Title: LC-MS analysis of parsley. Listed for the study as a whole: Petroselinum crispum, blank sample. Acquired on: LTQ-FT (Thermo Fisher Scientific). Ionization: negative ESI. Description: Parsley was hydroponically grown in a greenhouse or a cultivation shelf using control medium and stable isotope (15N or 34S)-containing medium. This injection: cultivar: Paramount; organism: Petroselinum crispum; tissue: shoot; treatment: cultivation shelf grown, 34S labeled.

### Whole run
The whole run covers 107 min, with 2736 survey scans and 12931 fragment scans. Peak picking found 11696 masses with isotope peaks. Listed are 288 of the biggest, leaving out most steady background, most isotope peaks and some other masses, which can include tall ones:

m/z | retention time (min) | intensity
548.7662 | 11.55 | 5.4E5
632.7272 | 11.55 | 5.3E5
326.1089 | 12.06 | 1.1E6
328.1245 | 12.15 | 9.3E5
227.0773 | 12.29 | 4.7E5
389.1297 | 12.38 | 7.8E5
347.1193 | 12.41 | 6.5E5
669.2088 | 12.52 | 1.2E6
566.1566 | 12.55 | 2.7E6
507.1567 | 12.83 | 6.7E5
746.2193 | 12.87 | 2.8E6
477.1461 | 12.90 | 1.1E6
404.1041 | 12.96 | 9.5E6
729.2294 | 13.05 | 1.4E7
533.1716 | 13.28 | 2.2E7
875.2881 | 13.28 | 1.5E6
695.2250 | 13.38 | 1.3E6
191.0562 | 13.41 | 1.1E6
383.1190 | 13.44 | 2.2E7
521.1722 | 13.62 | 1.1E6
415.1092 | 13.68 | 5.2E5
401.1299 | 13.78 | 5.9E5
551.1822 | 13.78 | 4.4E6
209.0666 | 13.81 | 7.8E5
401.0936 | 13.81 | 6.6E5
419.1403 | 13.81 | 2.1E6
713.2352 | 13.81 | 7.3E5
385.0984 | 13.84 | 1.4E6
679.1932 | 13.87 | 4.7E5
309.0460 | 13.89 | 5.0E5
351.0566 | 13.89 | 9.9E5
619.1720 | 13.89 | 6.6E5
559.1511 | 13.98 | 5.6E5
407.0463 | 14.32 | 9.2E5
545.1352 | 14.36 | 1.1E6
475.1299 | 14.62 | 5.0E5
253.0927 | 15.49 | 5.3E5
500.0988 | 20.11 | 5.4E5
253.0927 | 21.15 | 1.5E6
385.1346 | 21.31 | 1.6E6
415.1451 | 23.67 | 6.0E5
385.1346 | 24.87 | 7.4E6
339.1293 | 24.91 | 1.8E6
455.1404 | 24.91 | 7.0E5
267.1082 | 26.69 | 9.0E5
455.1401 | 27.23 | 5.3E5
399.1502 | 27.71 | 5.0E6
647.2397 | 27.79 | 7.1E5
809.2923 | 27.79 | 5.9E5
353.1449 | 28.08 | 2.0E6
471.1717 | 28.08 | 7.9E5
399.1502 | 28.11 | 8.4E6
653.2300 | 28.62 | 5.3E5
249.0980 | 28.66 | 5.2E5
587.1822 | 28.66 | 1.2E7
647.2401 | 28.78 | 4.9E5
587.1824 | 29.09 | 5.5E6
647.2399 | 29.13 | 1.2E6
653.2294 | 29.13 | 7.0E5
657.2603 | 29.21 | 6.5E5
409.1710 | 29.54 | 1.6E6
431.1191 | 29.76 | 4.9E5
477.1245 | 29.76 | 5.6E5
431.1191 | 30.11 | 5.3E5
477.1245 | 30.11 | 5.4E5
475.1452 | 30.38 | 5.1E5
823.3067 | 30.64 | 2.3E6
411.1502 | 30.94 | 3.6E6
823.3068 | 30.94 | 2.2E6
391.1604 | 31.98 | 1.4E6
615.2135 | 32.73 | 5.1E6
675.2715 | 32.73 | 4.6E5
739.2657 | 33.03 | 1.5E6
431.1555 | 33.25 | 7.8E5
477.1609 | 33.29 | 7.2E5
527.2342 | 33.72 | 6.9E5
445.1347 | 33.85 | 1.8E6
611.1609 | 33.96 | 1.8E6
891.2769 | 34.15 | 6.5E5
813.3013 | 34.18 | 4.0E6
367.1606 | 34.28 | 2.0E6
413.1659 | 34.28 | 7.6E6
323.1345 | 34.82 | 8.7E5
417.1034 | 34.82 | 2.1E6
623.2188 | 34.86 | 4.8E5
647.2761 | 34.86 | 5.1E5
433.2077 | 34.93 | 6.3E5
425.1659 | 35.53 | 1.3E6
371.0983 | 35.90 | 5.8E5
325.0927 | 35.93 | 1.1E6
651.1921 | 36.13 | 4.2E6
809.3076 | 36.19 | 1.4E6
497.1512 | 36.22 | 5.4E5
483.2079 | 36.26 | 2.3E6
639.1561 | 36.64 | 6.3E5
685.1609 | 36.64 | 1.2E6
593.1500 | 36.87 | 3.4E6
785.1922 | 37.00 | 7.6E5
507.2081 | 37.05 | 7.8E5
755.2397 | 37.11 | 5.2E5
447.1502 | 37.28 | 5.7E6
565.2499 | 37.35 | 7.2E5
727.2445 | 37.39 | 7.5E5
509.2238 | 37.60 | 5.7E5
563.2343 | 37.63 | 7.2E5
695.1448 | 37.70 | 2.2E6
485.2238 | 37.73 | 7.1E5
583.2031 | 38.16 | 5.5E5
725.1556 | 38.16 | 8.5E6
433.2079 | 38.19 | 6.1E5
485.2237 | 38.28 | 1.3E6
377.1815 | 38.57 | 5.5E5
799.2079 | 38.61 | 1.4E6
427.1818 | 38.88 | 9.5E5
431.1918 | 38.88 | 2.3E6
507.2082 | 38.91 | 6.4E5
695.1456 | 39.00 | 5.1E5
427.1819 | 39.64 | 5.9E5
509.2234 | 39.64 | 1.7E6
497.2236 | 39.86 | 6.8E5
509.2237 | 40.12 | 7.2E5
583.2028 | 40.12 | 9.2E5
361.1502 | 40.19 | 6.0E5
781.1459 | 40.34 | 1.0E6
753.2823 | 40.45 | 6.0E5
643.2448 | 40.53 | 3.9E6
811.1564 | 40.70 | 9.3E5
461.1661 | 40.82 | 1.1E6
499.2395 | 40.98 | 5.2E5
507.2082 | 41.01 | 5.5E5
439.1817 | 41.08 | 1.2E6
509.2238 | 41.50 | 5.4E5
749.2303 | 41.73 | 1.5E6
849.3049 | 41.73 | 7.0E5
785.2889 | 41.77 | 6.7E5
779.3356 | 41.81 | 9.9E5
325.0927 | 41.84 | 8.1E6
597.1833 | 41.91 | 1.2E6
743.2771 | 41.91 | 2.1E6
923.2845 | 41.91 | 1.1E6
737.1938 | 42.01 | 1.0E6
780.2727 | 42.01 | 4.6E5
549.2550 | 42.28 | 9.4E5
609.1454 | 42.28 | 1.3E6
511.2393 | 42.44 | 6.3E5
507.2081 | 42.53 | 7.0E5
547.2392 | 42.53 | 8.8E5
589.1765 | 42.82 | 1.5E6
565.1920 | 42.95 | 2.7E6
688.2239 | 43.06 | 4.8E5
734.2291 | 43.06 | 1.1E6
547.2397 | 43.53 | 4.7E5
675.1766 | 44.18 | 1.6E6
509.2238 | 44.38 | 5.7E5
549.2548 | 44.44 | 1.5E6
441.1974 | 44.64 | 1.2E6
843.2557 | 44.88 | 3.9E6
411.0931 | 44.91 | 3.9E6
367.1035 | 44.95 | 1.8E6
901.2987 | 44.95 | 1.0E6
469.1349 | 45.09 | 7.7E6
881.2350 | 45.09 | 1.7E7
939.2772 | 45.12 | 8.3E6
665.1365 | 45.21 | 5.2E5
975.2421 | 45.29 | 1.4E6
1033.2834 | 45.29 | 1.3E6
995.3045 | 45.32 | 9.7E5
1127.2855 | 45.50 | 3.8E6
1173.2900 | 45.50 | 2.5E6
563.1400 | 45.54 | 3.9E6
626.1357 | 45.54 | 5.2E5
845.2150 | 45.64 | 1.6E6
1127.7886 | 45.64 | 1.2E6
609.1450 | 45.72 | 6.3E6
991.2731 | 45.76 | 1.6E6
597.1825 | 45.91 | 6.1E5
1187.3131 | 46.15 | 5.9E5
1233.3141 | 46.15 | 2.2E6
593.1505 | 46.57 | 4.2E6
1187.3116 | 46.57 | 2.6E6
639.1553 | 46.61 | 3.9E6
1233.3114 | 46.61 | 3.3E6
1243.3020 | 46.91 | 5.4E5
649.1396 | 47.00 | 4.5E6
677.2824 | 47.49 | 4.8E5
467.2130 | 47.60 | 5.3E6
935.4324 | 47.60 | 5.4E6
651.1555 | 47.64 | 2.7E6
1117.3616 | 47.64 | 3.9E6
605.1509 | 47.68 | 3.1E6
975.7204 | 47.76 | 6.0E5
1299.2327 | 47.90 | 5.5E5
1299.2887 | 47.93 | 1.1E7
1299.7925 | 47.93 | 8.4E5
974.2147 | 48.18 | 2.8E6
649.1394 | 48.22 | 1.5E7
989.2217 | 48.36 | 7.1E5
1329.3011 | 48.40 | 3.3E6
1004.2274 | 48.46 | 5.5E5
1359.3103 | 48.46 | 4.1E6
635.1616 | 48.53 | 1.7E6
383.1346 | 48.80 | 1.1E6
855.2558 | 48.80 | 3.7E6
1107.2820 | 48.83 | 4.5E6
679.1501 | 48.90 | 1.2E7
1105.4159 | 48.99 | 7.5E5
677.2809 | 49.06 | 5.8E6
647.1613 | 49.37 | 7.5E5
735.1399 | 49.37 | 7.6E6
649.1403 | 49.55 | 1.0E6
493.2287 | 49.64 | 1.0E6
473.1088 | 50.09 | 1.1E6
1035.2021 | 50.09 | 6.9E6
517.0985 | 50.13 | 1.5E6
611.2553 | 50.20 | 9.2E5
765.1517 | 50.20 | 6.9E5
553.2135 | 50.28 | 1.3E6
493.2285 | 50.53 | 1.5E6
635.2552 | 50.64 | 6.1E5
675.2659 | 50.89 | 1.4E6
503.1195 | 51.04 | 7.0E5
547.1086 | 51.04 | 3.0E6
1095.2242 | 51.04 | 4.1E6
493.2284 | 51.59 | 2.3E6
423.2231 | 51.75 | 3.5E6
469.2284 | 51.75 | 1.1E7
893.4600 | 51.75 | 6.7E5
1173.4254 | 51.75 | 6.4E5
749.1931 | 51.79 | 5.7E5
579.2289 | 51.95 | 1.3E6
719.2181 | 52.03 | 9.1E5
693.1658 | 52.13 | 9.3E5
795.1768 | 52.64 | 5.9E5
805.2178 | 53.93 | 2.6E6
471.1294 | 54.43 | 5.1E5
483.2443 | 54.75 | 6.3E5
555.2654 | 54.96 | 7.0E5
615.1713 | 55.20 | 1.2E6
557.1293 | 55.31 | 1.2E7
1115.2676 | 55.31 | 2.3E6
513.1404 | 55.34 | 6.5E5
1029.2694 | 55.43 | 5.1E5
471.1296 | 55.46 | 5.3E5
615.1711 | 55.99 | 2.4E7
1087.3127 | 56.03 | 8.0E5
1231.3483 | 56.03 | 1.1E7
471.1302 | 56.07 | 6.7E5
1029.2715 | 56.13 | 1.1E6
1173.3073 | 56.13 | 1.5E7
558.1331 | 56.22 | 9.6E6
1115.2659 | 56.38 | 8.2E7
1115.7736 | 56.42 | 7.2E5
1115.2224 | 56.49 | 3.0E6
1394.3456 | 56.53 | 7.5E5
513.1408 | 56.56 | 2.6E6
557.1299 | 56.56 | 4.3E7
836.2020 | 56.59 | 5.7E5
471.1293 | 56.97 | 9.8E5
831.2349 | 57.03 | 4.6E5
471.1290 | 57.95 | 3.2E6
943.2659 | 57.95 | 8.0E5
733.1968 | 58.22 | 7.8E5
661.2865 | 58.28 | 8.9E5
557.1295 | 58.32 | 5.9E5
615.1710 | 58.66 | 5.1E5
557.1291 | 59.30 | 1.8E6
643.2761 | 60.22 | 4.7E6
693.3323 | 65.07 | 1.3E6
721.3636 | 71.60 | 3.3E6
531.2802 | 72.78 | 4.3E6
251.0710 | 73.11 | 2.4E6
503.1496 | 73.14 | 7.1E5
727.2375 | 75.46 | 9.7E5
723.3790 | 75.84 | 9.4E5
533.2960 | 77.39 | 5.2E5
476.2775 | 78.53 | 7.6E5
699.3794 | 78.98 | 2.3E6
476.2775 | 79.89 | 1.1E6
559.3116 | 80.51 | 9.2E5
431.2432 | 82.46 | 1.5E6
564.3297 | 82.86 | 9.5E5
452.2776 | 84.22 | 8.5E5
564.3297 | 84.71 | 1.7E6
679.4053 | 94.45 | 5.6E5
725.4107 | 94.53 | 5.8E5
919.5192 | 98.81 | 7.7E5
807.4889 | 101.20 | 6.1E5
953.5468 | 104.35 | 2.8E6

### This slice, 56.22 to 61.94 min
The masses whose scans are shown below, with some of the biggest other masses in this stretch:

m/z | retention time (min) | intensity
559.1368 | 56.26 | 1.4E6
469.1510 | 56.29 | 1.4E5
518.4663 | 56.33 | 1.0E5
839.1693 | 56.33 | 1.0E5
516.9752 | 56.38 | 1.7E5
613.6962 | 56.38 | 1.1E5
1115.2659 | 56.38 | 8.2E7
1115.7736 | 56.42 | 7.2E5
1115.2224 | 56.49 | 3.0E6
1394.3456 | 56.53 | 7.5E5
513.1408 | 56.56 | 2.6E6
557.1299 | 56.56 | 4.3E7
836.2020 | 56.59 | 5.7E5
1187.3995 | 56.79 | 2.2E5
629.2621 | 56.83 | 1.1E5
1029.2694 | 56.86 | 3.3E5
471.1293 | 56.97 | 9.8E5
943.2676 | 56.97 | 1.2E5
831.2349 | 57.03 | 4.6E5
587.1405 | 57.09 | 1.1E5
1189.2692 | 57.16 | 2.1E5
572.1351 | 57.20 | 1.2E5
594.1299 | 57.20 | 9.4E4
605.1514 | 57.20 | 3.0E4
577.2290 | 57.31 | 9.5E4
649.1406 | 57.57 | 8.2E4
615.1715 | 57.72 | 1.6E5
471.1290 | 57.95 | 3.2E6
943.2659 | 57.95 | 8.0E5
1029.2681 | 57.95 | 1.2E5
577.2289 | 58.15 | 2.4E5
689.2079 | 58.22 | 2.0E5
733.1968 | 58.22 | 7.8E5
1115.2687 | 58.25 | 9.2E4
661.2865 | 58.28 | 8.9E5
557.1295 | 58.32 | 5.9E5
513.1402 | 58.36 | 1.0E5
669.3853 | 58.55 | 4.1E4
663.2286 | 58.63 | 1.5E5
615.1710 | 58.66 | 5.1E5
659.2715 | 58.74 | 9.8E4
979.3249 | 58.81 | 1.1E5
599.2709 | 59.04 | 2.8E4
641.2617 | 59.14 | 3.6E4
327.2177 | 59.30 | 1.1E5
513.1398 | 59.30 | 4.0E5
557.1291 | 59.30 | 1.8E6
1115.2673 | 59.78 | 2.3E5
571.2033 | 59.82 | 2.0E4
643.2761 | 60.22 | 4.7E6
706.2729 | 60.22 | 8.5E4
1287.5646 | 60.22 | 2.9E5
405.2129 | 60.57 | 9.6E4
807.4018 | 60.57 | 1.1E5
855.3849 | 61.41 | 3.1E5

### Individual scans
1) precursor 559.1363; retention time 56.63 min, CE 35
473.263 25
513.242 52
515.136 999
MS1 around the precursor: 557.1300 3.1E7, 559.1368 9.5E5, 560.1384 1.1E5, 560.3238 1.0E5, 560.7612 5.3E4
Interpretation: Candidate ion formulas, none certain: C29H23N2O10- 0.09.

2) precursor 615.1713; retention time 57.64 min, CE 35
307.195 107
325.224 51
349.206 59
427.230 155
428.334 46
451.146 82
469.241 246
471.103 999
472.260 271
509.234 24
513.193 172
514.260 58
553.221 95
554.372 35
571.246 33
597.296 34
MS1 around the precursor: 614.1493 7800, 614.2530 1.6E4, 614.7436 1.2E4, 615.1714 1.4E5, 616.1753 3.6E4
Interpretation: Candidate ion formulas, none certain: C22H37N2O14P2- 0.15.

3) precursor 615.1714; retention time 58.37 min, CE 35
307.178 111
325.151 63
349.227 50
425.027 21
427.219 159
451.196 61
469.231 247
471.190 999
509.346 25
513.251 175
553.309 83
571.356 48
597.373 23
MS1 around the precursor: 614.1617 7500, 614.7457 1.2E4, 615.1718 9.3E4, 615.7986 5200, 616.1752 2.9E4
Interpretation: Candidate ion formulas, none certain: C22H37N2O14P2- 0.19.

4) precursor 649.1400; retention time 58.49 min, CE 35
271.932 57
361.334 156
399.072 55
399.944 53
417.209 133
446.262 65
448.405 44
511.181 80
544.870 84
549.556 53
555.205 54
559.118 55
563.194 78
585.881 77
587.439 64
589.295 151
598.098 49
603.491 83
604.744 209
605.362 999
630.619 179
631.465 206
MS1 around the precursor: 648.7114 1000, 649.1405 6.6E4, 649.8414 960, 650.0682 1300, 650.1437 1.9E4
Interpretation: Ion formula probably C29H29O17-. Some main peaks are unassigned, so the spectrum may be mixed.

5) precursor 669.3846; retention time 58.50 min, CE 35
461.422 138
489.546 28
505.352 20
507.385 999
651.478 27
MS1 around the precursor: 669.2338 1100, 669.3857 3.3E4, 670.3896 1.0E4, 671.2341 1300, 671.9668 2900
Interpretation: Candidate ion formulas, none certain: C29H58N4O11P- 0.32.

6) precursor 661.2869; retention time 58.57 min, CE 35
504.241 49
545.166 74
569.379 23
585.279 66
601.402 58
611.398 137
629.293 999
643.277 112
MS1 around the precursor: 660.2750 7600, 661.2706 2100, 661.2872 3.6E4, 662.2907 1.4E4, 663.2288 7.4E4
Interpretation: C33H40F3N4O7- fits the precursor's mass; [M-H]- of C33H41F3N4O7. Structure not assigned.
Fragment ions: 643.277: C33H38F3N4O6- (loss of H2O); 545.166: C26H24F3N4O6- (loss of C7H16O)

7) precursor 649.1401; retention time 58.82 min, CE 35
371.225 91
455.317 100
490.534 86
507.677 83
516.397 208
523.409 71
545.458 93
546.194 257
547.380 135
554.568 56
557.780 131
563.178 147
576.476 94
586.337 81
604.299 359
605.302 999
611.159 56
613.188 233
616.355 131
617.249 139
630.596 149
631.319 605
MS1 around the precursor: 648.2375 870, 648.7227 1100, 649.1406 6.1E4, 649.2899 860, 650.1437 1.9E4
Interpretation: Ion formula probably C29H29O17-. Some main peaks are unassigned, so the spectrum may be mixed.

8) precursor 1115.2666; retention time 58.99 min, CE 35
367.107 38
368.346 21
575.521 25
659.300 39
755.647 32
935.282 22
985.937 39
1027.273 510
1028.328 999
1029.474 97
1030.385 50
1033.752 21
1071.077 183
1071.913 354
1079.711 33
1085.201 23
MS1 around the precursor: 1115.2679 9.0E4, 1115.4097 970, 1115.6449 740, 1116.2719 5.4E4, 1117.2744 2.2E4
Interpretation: Ion formula probably C54H51O26-. Some main peaks are unassigned, so the spectrum may be mixed.

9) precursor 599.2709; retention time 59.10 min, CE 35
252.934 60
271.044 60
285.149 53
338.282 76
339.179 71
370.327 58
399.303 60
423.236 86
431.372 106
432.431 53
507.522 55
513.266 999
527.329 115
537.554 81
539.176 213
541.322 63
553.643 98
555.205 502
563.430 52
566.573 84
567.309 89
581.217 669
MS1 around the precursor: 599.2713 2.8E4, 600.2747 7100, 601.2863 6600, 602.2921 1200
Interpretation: Ion formula probably C29H43O13-.

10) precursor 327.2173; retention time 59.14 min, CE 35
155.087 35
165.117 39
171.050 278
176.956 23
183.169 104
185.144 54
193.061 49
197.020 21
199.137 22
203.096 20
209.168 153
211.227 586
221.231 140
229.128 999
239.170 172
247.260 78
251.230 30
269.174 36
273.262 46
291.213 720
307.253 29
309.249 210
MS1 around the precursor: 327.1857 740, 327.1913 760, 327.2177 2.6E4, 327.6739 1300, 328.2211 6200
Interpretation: Ion formula probably C18H31O5-. This scan alone may not settle the call. Some main peaks are unassigned, so the spectrum may be mixed.

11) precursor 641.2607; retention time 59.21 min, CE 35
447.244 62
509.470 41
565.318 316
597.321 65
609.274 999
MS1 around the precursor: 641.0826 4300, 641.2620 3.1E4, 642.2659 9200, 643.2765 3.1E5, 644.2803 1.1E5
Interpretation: Candidate ion formulas, none certain: C33H42FN4O4S2- 0.10.

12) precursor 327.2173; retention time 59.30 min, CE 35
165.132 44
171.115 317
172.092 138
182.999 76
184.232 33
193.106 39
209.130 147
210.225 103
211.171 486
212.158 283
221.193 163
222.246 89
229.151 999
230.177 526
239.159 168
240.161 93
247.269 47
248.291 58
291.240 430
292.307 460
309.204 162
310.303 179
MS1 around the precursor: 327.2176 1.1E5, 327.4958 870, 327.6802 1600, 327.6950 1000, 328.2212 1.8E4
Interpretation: Ion formula probably C18H31O5-. Some main peaks are unassigned, so the spectrum may be mixed.

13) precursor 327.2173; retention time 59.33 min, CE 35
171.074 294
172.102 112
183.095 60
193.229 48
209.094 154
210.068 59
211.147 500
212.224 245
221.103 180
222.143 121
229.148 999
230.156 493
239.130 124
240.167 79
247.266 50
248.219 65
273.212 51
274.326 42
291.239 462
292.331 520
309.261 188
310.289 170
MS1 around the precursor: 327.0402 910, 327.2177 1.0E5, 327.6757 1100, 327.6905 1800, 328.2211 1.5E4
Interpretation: Ion formula probably C18H31O5-. Some main peaks are unassigned, so the spectrum may be mixed.

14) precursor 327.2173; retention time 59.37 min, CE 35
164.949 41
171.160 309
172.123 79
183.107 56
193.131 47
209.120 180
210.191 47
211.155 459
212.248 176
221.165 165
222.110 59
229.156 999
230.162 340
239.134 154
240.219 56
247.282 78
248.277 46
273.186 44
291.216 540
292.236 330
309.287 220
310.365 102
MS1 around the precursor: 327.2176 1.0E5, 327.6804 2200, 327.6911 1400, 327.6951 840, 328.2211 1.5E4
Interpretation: Ion formula probably C18H31O5-. This scan alone may not settle the call. Some main peaks are unassigned, so the spectrum may be mixed.

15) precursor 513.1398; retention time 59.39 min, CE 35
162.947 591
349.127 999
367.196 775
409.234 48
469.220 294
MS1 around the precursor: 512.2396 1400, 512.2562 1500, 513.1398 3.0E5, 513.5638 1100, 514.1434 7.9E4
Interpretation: Candidate ion formulas, none certain: C18H31N2O11P2- 0.16.

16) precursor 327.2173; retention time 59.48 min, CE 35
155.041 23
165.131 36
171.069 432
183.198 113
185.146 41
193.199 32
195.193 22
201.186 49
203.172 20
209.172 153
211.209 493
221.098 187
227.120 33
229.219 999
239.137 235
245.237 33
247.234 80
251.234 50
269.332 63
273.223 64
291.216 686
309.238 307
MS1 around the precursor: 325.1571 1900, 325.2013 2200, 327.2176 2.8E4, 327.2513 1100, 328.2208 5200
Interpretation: Ion formula probably C18H31O5-. This scan alone may not settle the call.

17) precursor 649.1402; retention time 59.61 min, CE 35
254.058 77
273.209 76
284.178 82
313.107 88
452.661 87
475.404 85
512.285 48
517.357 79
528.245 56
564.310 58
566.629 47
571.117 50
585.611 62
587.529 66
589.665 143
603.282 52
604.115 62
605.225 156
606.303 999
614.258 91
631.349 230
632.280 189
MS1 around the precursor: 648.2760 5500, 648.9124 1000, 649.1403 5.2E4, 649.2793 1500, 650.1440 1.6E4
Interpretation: Ion formula probably C29H29O17-. Some main peaks are unassigned, so the spectrum may be mixed.

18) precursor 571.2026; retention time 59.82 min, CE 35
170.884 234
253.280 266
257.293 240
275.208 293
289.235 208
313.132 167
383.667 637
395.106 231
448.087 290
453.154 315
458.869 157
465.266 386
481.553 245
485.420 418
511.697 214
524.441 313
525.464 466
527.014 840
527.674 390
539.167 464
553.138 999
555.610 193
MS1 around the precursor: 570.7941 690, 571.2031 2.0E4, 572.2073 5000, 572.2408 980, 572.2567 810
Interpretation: Ion formula probably C26H35O14-. Some main peaks are unassigned, so the spectrum may be mixed.

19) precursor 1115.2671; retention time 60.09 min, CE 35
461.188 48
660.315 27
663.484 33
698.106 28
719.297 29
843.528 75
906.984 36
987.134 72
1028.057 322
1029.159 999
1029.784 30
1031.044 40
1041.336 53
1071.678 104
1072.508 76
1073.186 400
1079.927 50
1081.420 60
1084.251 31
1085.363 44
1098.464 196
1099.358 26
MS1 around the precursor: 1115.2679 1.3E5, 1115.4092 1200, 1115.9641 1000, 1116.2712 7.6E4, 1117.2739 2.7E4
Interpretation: Ion formula probably C54H51O26-. Some main peaks are unassigned, so the spectrum may be mixed.

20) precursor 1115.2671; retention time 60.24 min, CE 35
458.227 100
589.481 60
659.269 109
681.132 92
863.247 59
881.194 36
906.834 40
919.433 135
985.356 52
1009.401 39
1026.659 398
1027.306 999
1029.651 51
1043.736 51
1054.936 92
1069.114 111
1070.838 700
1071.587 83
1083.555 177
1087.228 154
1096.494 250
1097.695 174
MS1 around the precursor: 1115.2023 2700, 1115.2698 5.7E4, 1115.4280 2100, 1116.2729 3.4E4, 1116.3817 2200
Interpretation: Ion formula probably C54H51O26-. Some main peaks are unassigned, so the spectrum may be mixed.

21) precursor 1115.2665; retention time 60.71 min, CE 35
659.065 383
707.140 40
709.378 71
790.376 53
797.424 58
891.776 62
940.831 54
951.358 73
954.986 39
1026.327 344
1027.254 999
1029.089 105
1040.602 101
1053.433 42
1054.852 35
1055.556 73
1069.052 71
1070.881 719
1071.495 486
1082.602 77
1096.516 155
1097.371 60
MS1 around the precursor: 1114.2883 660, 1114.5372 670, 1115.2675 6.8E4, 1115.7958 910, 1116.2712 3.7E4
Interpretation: Ion formula probably C54H51O26-. Some main peaks are unassigned, so the spectrum may be mixed.

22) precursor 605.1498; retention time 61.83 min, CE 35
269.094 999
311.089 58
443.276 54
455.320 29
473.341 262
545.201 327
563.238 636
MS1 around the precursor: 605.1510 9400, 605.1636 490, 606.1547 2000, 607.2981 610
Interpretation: Ion formula probably C28H29O15-. This scan alone may not settle the call. Some main peaks are unassigned, so the spectrum may be mixed.

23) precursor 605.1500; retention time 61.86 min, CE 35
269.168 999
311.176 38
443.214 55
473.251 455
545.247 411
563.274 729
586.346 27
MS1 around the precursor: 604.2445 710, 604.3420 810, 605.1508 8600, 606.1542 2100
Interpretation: Ion formula probably C28H29O15-. This scan alone may not settle the call. Some main peaks are unassigned, so the spectrum may be mixed.

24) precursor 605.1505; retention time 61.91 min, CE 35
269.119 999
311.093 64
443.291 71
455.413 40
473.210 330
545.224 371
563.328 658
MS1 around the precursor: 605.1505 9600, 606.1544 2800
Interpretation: Ion formula probably C28H29O15-. Some main peaks are unassigned, so the spectrum may be mixed.

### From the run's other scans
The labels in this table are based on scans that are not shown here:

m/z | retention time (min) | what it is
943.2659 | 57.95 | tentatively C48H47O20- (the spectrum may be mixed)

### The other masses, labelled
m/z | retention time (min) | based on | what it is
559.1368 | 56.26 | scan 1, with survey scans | probably an isotope peak of 557.1299
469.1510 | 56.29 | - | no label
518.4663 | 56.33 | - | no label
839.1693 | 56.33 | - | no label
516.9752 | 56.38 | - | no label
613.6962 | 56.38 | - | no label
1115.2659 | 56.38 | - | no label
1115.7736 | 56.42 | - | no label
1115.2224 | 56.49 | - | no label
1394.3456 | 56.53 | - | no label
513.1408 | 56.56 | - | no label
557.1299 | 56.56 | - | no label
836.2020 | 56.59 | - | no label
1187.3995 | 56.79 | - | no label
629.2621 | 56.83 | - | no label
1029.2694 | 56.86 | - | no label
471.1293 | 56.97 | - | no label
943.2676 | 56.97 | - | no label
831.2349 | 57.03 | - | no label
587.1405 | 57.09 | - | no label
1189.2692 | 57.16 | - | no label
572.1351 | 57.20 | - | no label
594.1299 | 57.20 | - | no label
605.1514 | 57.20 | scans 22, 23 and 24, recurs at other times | tentatively C28H29O15- (the spectrum may be mixed) (perhaps background, or a peak's tail)
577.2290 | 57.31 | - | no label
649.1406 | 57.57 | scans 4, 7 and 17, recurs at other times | tentatively C29H29O17- (the spectrum may be mixed) (perhaps background, or a peak's tail)
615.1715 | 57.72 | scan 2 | no label
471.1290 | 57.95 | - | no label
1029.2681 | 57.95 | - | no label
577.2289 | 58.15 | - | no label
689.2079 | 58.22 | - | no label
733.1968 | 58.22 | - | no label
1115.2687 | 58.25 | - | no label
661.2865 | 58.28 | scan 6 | probably C33H41F3N4O7 [M-H]-
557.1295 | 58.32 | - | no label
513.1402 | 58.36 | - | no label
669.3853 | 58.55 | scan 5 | no label
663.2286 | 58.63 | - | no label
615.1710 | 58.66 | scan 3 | no label
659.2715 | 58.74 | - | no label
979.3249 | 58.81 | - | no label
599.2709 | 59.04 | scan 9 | tentatively C29H43O13-
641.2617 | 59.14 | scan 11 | no label
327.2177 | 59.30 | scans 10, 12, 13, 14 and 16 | tentatively C18H31O5- (the spectrum may be mixed)
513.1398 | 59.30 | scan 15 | no label
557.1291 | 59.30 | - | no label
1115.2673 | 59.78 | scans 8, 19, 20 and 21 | tentatively C54H51O26- (the spectrum may be mixed)
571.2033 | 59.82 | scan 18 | tentatively C26H35O14- (the spectrum may be mixed)
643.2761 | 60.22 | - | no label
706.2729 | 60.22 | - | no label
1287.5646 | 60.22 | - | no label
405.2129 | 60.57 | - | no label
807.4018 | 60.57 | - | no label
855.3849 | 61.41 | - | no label